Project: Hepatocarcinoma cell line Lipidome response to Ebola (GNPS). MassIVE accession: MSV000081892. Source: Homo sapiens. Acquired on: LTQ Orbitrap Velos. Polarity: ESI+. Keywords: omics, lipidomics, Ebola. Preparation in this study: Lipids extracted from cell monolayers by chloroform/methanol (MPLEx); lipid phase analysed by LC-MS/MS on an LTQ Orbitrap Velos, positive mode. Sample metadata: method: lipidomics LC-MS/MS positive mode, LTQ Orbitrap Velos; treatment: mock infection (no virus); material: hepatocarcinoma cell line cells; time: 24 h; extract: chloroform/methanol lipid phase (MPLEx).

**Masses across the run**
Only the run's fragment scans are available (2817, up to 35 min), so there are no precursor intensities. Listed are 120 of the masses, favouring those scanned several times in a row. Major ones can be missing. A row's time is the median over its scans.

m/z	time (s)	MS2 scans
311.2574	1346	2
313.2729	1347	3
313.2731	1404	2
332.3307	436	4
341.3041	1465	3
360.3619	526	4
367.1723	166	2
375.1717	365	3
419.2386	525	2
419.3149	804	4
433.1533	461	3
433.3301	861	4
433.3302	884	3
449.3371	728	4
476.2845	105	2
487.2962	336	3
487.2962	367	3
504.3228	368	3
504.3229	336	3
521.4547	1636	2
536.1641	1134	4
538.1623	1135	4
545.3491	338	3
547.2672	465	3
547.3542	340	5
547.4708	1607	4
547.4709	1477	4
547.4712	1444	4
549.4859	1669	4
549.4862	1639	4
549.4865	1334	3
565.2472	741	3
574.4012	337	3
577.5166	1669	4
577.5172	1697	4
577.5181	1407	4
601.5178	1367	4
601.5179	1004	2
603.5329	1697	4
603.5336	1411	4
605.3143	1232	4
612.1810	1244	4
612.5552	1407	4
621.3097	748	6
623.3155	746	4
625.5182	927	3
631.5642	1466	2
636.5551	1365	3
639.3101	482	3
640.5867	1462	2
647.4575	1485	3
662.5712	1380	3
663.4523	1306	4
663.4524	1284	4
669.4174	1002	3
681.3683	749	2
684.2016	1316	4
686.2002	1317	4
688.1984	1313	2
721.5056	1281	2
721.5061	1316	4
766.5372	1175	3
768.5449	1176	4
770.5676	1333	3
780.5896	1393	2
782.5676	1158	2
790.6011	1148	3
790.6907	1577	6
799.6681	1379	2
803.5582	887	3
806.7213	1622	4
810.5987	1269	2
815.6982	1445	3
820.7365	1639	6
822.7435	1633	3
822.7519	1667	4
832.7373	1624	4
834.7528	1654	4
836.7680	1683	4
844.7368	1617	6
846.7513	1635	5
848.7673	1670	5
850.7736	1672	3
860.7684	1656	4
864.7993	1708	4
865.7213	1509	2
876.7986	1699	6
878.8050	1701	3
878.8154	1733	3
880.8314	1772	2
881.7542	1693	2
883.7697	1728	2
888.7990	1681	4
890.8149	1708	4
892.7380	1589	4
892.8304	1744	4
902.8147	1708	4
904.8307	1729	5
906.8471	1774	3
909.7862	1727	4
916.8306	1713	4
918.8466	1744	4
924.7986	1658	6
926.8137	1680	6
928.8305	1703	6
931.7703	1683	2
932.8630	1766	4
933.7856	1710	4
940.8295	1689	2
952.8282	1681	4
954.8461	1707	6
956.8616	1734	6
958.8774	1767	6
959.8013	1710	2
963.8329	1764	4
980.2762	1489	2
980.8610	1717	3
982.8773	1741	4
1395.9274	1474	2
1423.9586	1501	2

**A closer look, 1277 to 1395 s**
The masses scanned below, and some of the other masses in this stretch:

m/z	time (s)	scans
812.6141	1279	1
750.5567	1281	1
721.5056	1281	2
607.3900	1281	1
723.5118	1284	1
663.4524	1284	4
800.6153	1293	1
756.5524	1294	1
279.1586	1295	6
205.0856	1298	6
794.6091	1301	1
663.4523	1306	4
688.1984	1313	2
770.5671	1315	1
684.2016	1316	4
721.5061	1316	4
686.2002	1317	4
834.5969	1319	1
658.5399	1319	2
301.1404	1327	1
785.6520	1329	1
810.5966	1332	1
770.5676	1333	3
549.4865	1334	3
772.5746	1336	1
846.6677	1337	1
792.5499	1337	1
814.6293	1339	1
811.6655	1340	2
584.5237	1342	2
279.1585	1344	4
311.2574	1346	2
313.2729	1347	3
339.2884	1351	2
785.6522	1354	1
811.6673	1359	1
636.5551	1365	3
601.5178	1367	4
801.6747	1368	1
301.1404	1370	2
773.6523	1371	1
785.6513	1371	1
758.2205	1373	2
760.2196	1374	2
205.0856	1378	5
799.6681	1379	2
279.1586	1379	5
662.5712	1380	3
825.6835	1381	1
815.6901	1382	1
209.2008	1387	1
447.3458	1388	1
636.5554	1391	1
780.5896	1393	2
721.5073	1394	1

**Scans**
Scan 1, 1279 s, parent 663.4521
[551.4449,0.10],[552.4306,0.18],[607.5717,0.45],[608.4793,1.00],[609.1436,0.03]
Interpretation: Composition C42H64O4P+; not identified further. This scan alone may not settle the call.

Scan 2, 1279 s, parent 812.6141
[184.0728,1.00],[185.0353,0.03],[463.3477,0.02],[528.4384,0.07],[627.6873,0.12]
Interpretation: Fragments are those of a phosphatidylcholine. Mass fits PC 38:3, C46H86NO8P, as [M+H]+. Only the total of carbons and double bonds is known.
Peak assignments: 184.0728 C5H15NO4P+

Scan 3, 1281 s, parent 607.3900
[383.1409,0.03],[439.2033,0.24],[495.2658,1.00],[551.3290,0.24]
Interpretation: Ion C38H56O4P+, likely [M+H]+ of C38H55O4P; structure open. Likely class: Organic phosphoric acids and derivatives.
Candidates for C38H55O4P [M+H]+, with the chance of each: CC(C)(C)c1ccc(OP(=O)(Oc2ccc(C(C)(C)C)cc2C(C)(C)C)Oc2ccc(C(C)(C)C)cc2C(C)(C)C)cc1 (in silico) 16%; (2-tert-butylphenyl) bis(2,4-ditert-butylphenyl) phosphate, CC(C)(C)c1ccc(OP(=O)(Oc2ccccc2C(C)(C)C)Oc2ccc(C(C)(C)C)cc2C(C)(C)C)c(C(C)(C)C)c1 4%; none of these 80%
Peak assignments: 439.2033 C26H32O4P+; 495.2658 C30H40O4P+; 551.3290 C34H48O4P+

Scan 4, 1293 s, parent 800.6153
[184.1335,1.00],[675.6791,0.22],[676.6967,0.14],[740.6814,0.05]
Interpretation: Likely the lipid PE 40:2 (C45H86NO8P, [M+H]+). This scan alone may not settle the call.
Peak assignments: 184.1335 C10H18NO2+

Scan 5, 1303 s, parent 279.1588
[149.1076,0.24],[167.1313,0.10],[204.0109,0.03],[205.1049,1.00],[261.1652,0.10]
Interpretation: Composition C16H23O4+; not identified further. This scan alone may not settle the call. Some main peaks are unassigned, so the spectrum may be mixed.

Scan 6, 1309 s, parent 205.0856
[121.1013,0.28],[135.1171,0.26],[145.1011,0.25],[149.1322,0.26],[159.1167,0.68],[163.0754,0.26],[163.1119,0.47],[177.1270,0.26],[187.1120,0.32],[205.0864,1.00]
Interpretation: Ion formula probably C12H13O3+. This scan alone may not settle the call.

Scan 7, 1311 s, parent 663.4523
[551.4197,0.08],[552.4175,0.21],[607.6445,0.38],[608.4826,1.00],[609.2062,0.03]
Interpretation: Composition C42H64O4P+; not identified further. This scan alone may not settle the call.

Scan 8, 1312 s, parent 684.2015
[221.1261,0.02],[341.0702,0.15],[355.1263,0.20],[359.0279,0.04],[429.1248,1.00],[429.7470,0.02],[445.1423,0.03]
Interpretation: Reads as siloxane background ion. This scan alone may not settle the call.

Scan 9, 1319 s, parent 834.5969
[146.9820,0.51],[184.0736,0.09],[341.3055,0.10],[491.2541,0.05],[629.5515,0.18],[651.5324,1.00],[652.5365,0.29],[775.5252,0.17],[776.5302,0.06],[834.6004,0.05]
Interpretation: Ion formula probably C46H86NNaO8P+. Likely class: Glycerophospholipids.
Peak assignments: 146.9820 C2H5NaO4P+; 341.3055 C21H41O3+; 491.2541 C25H41NaO6P+; 629.5515 C41H73O4+; 775.5252 C43H77NaO8P+; 834.6004 C46H86NNaO8P+ (precursor)

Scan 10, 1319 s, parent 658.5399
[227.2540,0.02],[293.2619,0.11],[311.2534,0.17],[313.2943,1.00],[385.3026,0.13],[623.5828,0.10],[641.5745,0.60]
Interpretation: Composition C41H72NO5+; not identified further. This scan alone may not settle the call. Some main peaks are unassigned, so the spectrum may be mixed.

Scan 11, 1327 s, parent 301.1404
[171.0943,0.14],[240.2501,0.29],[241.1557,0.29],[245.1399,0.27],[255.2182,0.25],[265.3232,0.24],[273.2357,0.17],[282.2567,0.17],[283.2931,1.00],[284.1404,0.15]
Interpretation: Ion formula probably C16H22NaO4+. Some main peaks are unassigned, so the spectrum may be mixed.

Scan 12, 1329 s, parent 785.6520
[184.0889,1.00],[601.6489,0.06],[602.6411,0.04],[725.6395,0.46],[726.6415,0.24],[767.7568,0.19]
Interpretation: Likely the lipid SM 40:2;O2 (C45H89N2O6P, [M+H]+).

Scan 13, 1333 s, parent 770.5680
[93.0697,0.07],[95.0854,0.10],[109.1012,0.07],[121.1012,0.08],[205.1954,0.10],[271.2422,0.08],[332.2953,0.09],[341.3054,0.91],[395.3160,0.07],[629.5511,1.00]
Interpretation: Lipid: PE 38:3 (C43H80NO8P, [M+H]+).
Peak assignments: 93.0697 C7H9+; 95.0854 C7H11+; 109.1012 C8H13+; 121.1012 C9H13+; 205.1954 C15H25+; 271.2422 C20H31+; 332.2953 C22H38NO+; 341.3054 C21H41O3+; 395.3160 C24H43O4+; 629.5511 C41H73O4+

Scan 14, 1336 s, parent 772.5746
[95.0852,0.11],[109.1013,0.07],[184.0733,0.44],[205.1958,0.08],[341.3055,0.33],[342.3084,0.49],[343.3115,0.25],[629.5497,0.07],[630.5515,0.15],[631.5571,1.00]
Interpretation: Ion formula probably C43H81NO8P+. Likely class: Glycerophospholipids. What was isolated is the M+2 isotope of that ion.

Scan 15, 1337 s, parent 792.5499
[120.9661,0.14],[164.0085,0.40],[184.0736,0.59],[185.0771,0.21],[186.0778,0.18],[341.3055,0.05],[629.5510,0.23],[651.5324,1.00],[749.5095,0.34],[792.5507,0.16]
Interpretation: Elutes with scan 13, and together they fit one molecule, C43H80NO8P, as [M+H]+ there and [M+Na]+ here. The ion is then C43H80NNaO8P+.
Peak assignments: 164.0085 C2H8NNaO4P+; 341.3055 C21H41O3+; 629.5510 C41H73O4+; 749.5095 C41H75NaO8P+; 792.5507 C43H80NNaO8P+ (precursor)

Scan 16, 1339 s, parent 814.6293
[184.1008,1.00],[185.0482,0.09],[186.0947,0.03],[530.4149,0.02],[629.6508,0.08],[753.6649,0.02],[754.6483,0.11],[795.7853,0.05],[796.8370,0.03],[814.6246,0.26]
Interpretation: Ion C46H89NO8P+, likely [M+H]+ of C46H88NO8P; structure open. Likely class: Glycerophospholipids. This scan alone may not settle the call.

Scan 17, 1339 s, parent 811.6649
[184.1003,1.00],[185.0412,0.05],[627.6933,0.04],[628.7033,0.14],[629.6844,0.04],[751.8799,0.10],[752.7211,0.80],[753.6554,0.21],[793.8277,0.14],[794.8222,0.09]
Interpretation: Ion formula probably C47H92N2O6P+. This scan alone may not settle the call.

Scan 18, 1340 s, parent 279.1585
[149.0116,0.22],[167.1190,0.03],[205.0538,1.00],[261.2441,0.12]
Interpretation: Composition C16H23O4+; not identified further. This scan alone may not settle the call. Some main peaks are unassigned, so the spectrum may be mixed.

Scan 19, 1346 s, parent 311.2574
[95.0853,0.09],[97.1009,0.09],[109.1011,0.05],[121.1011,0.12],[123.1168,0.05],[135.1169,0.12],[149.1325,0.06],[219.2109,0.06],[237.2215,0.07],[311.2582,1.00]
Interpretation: Composition C19H35O3+; not identified further.
Peak assignments: 95.0853 C7H11+; 97.1009 C7H13+; 109.1011 C8H13+; 121.1011 C9H13+; 123.1168 C9H15+; 135.1169 C10H15+; 149.1325 C11H17+; 219.2109 C16H27+; 237.2215 C16H29O+; 311.2582 C19H35O3+ (precursor)

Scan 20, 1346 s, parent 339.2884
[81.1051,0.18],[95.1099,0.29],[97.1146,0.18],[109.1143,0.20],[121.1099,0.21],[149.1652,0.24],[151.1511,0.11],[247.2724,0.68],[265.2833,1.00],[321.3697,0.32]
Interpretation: Ion formula probably C21H39O3+. This scan alone may not settle the call. Some main peaks are unassigned, so the spectrum may be mixed.

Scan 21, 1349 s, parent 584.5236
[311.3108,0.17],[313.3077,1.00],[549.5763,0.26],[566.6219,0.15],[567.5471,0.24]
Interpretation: Ion formula probably C35H70NO5+. This scan alone may not settle the call.

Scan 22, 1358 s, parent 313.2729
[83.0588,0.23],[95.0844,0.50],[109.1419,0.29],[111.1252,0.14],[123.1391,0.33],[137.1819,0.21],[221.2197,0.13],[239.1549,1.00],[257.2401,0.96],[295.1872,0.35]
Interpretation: Composition C19H37O3+; not identified further. This scan alone may not settle the call. Some main peaks are unassigned, so the spectrum may be mixed.

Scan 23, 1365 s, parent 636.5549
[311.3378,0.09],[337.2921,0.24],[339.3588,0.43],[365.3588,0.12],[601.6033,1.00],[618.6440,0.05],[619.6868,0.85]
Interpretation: Composition C39H74NO5+; not identified further. This scan alone may not settle the call. Some main peaks are unassigned, so the spectrum may be mixed.

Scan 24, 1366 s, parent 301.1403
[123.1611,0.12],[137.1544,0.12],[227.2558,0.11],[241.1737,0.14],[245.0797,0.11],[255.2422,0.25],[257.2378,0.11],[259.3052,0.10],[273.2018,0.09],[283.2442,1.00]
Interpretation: Ion formula probably C16H22NaO4+. Some main peaks are unassigned, so the spectrum may be mixed.

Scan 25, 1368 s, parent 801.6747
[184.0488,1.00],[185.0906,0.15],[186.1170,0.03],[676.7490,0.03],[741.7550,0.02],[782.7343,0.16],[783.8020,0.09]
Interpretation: Ion formula probably C46H92N2O6P+. What was isolated is the M+2 isotope of that ion.

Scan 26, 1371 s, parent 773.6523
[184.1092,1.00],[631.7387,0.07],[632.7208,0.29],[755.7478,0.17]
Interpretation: Likely the lipid PE-Cer 42:1;O2 (C44H89N2O6P, [M+H]+). This scan alone may not settle the call.
Peak assignments: 184.1092 C6H19NO3P+

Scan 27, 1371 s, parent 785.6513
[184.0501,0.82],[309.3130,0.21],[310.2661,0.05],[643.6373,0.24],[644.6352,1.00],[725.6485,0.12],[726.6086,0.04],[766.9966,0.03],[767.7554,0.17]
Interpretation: Likely the lipid PE-Cer 43:2;O2 (C45H89N2O6P, [M+H]+).
Peak assignments: 643.6373 C44H83O2+; 644.6352 C43H82NO2+

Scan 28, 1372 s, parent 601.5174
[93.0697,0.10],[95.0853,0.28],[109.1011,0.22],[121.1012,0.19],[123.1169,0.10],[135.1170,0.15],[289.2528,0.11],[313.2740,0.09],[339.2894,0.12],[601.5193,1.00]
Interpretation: Ion C39H69O4+, likely [M+H-H2O]+ of C39H70O5; structure open.
Peak assignments: 93.0697 C7H9+; 95.0853 C7H11+; 109.1011 C8H13+; 121.1012 C9H13+; 123.1169 C9H15+; 135.1170 C10H15+; 289.2528 C20H33O+; 313.2740 C19H37O3+; 339.2894 C21H39O3+; 601.5193 C39H69O4+ (precursor)

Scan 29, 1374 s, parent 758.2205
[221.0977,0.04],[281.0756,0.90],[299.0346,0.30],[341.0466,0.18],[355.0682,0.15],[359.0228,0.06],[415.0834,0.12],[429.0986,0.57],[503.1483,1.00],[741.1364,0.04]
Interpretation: Reads as siloxane background ion. This scan alone may not settle the call.

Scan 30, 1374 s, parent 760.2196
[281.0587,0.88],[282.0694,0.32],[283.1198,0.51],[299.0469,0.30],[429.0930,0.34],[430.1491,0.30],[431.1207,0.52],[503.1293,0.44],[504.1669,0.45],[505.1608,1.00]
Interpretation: Reads as siloxane background ion. This scan alone may not settle the call.

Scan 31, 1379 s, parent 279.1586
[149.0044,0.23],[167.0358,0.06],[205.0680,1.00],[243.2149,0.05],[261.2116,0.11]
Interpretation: Composition C16H23O4+; not identified further. This scan alone may not settle the call. Some main peaks are unassigned, so the spectrum may be mixed.

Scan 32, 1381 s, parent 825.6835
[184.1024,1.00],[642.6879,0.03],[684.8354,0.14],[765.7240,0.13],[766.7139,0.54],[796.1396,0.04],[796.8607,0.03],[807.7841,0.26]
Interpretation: Ion formula probably C48H94N2O6P+. This scan alone may not settle the call.

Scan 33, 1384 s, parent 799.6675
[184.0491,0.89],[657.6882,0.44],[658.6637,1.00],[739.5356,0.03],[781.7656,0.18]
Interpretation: Ion C46H92N2O6P+, likely [M+H]+ of C46H91N2O6P; structure open. This scan alone may not settle the call.

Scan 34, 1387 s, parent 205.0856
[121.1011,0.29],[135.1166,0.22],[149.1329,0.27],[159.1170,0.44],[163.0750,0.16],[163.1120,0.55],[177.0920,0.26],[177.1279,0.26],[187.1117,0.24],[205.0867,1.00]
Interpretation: Composition C12H13O3+; not identified further. This scan alone may not settle the call.

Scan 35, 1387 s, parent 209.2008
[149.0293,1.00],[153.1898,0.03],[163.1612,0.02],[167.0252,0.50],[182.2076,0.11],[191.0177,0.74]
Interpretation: Reads as siloxane background ion. This scan alone may not settle the call.

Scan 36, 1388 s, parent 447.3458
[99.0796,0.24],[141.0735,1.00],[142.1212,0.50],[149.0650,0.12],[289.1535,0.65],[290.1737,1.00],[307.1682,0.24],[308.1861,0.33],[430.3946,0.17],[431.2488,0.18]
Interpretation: Ion formula probably C28H47O4+. Some main peaks are unassigned, so the spectrum may be mixed.

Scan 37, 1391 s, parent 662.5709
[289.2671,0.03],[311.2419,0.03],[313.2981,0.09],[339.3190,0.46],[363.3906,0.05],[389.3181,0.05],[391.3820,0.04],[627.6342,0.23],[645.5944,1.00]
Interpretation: Ion formula probably C41H76NO5+. Some main peaks are unassigned, so the spectrum may be mixed.

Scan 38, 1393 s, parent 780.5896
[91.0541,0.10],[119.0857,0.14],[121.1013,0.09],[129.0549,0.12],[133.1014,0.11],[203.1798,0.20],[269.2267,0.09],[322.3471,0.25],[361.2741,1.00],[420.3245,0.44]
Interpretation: Composition C45H83NO7P+; not identified further. Likely class: Glycerophospholipids.
Peak assignments: 91.0541 C7H7+; 119.0857 C9H11+; 121.1013 C9H13+; 129.0549 C6H9O3+; 133.1014 C10H13+; 203.1798 C15H23+; 269.2267 C20H29+; 322.3471 C22H44N+; 361.2741 C23H37O3+; 420.3245 C22H47NO4P+

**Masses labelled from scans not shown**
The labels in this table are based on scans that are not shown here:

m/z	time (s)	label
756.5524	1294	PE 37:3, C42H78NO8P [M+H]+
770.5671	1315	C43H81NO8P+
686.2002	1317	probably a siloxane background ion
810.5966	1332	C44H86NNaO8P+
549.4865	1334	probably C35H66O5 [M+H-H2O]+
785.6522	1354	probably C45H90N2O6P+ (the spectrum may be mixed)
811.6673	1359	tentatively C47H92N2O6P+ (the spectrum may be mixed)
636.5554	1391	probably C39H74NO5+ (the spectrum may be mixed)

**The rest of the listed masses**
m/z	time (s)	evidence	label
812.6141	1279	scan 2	PC 38:3, C46H86NO8P [M+H]+
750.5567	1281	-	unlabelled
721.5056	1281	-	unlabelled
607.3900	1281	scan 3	probably C38H55O4P [M+H]+
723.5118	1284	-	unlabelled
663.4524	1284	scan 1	probably C42H64O4P+
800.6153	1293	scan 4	likely PE 40:2, C45H86NO8P [M+H]+
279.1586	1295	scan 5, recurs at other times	probably C16H23O4+ (the spectrum may be mixed) (perhaps background, or a peak's tail)
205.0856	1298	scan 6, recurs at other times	tentatively C12H13O3+ (perhaps background, or a peak's tail)
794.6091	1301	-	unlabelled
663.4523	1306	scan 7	probably C42H64O4P+
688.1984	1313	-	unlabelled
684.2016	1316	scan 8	probably a siloxane background ion
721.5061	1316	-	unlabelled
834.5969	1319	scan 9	tentatively C46H86NNaO8P+
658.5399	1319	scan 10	probably C41H72NO5+ (the spectrum may be mixed)
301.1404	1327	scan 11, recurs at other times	tentatively C16H22NaO4+ (the spectrum may be mixed) (perhaps background, or a peak's tail)
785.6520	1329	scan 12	likely SM 40:2;O2, C45H89N2O6P [M+H]+
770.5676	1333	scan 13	PE 38:3, C43H80NO8P [M+H]+
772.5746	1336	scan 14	perhaps an isotope peak of C43H81NO8P+
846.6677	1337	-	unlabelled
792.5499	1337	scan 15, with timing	probably [M+Na]+ of the molecule that gives 770.5676 (PE 38:3)
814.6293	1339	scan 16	probably C46H88NO8P [M+H]+
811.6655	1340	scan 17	tentatively C47H92N2O6P+
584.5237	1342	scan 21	tentatively C35H70NO5+
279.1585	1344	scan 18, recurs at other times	probably C16H23O4+ (the spectrum may be mixed) (perhaps background, or a peak's tail)
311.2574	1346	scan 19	C19H35O3+
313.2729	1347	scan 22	probably C19H37O3+ (the spectrum may be mixed)
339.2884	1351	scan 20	tentatively C21H39O3+ (the spectrum may be mixed)
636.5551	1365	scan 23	probably C39H74NO5+ (the spectrum may be mixed)
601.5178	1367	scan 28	probably C39H70O5 [M+H-H2O]+
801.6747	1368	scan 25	perhaps an isotope peak of C46H92N2O6P+
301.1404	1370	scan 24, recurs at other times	tentatively C16H22NaO4+ (the spectrum may be mixed) (perhaps background, or a peak's tail)
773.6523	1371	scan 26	likely PE-Cer 42:1;O2, C44H89N2O6P [M+H]+
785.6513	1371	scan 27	likely PE-Cer 43:2;O2, C45H89N2O6P [M+H]+
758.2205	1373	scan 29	probably a siloxane background ion
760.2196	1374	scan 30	probably a siloxane background ion
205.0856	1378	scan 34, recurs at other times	probably C12H13O3+ (perhaps background, or a peak's tail)
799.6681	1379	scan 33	probably C46H91N2O6P [M+H]+
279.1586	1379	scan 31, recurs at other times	probably C16H23O4+ (the spectrum may be mixed) (perhaps background, or a peak's tail)
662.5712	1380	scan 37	tentatively C41H76NO5+ (the spectrum may be mixed)
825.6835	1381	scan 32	tentatively C48H94N2O6P+
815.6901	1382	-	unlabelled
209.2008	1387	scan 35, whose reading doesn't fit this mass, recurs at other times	unlabelled (perhaps background, or a peak's tail)
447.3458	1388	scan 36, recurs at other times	tentatively C28H47O4+ (the spectrum may be mixed) (perhaps background, or a peak's tail)
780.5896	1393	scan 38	C45H83NO7P+
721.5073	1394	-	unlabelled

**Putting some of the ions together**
- At 1333 s, 2 masses probably come from one molecule, PE 38:3 (C43H80NO8P): 770.5676 [M+H]+ and 792.5499 [M+Na]+.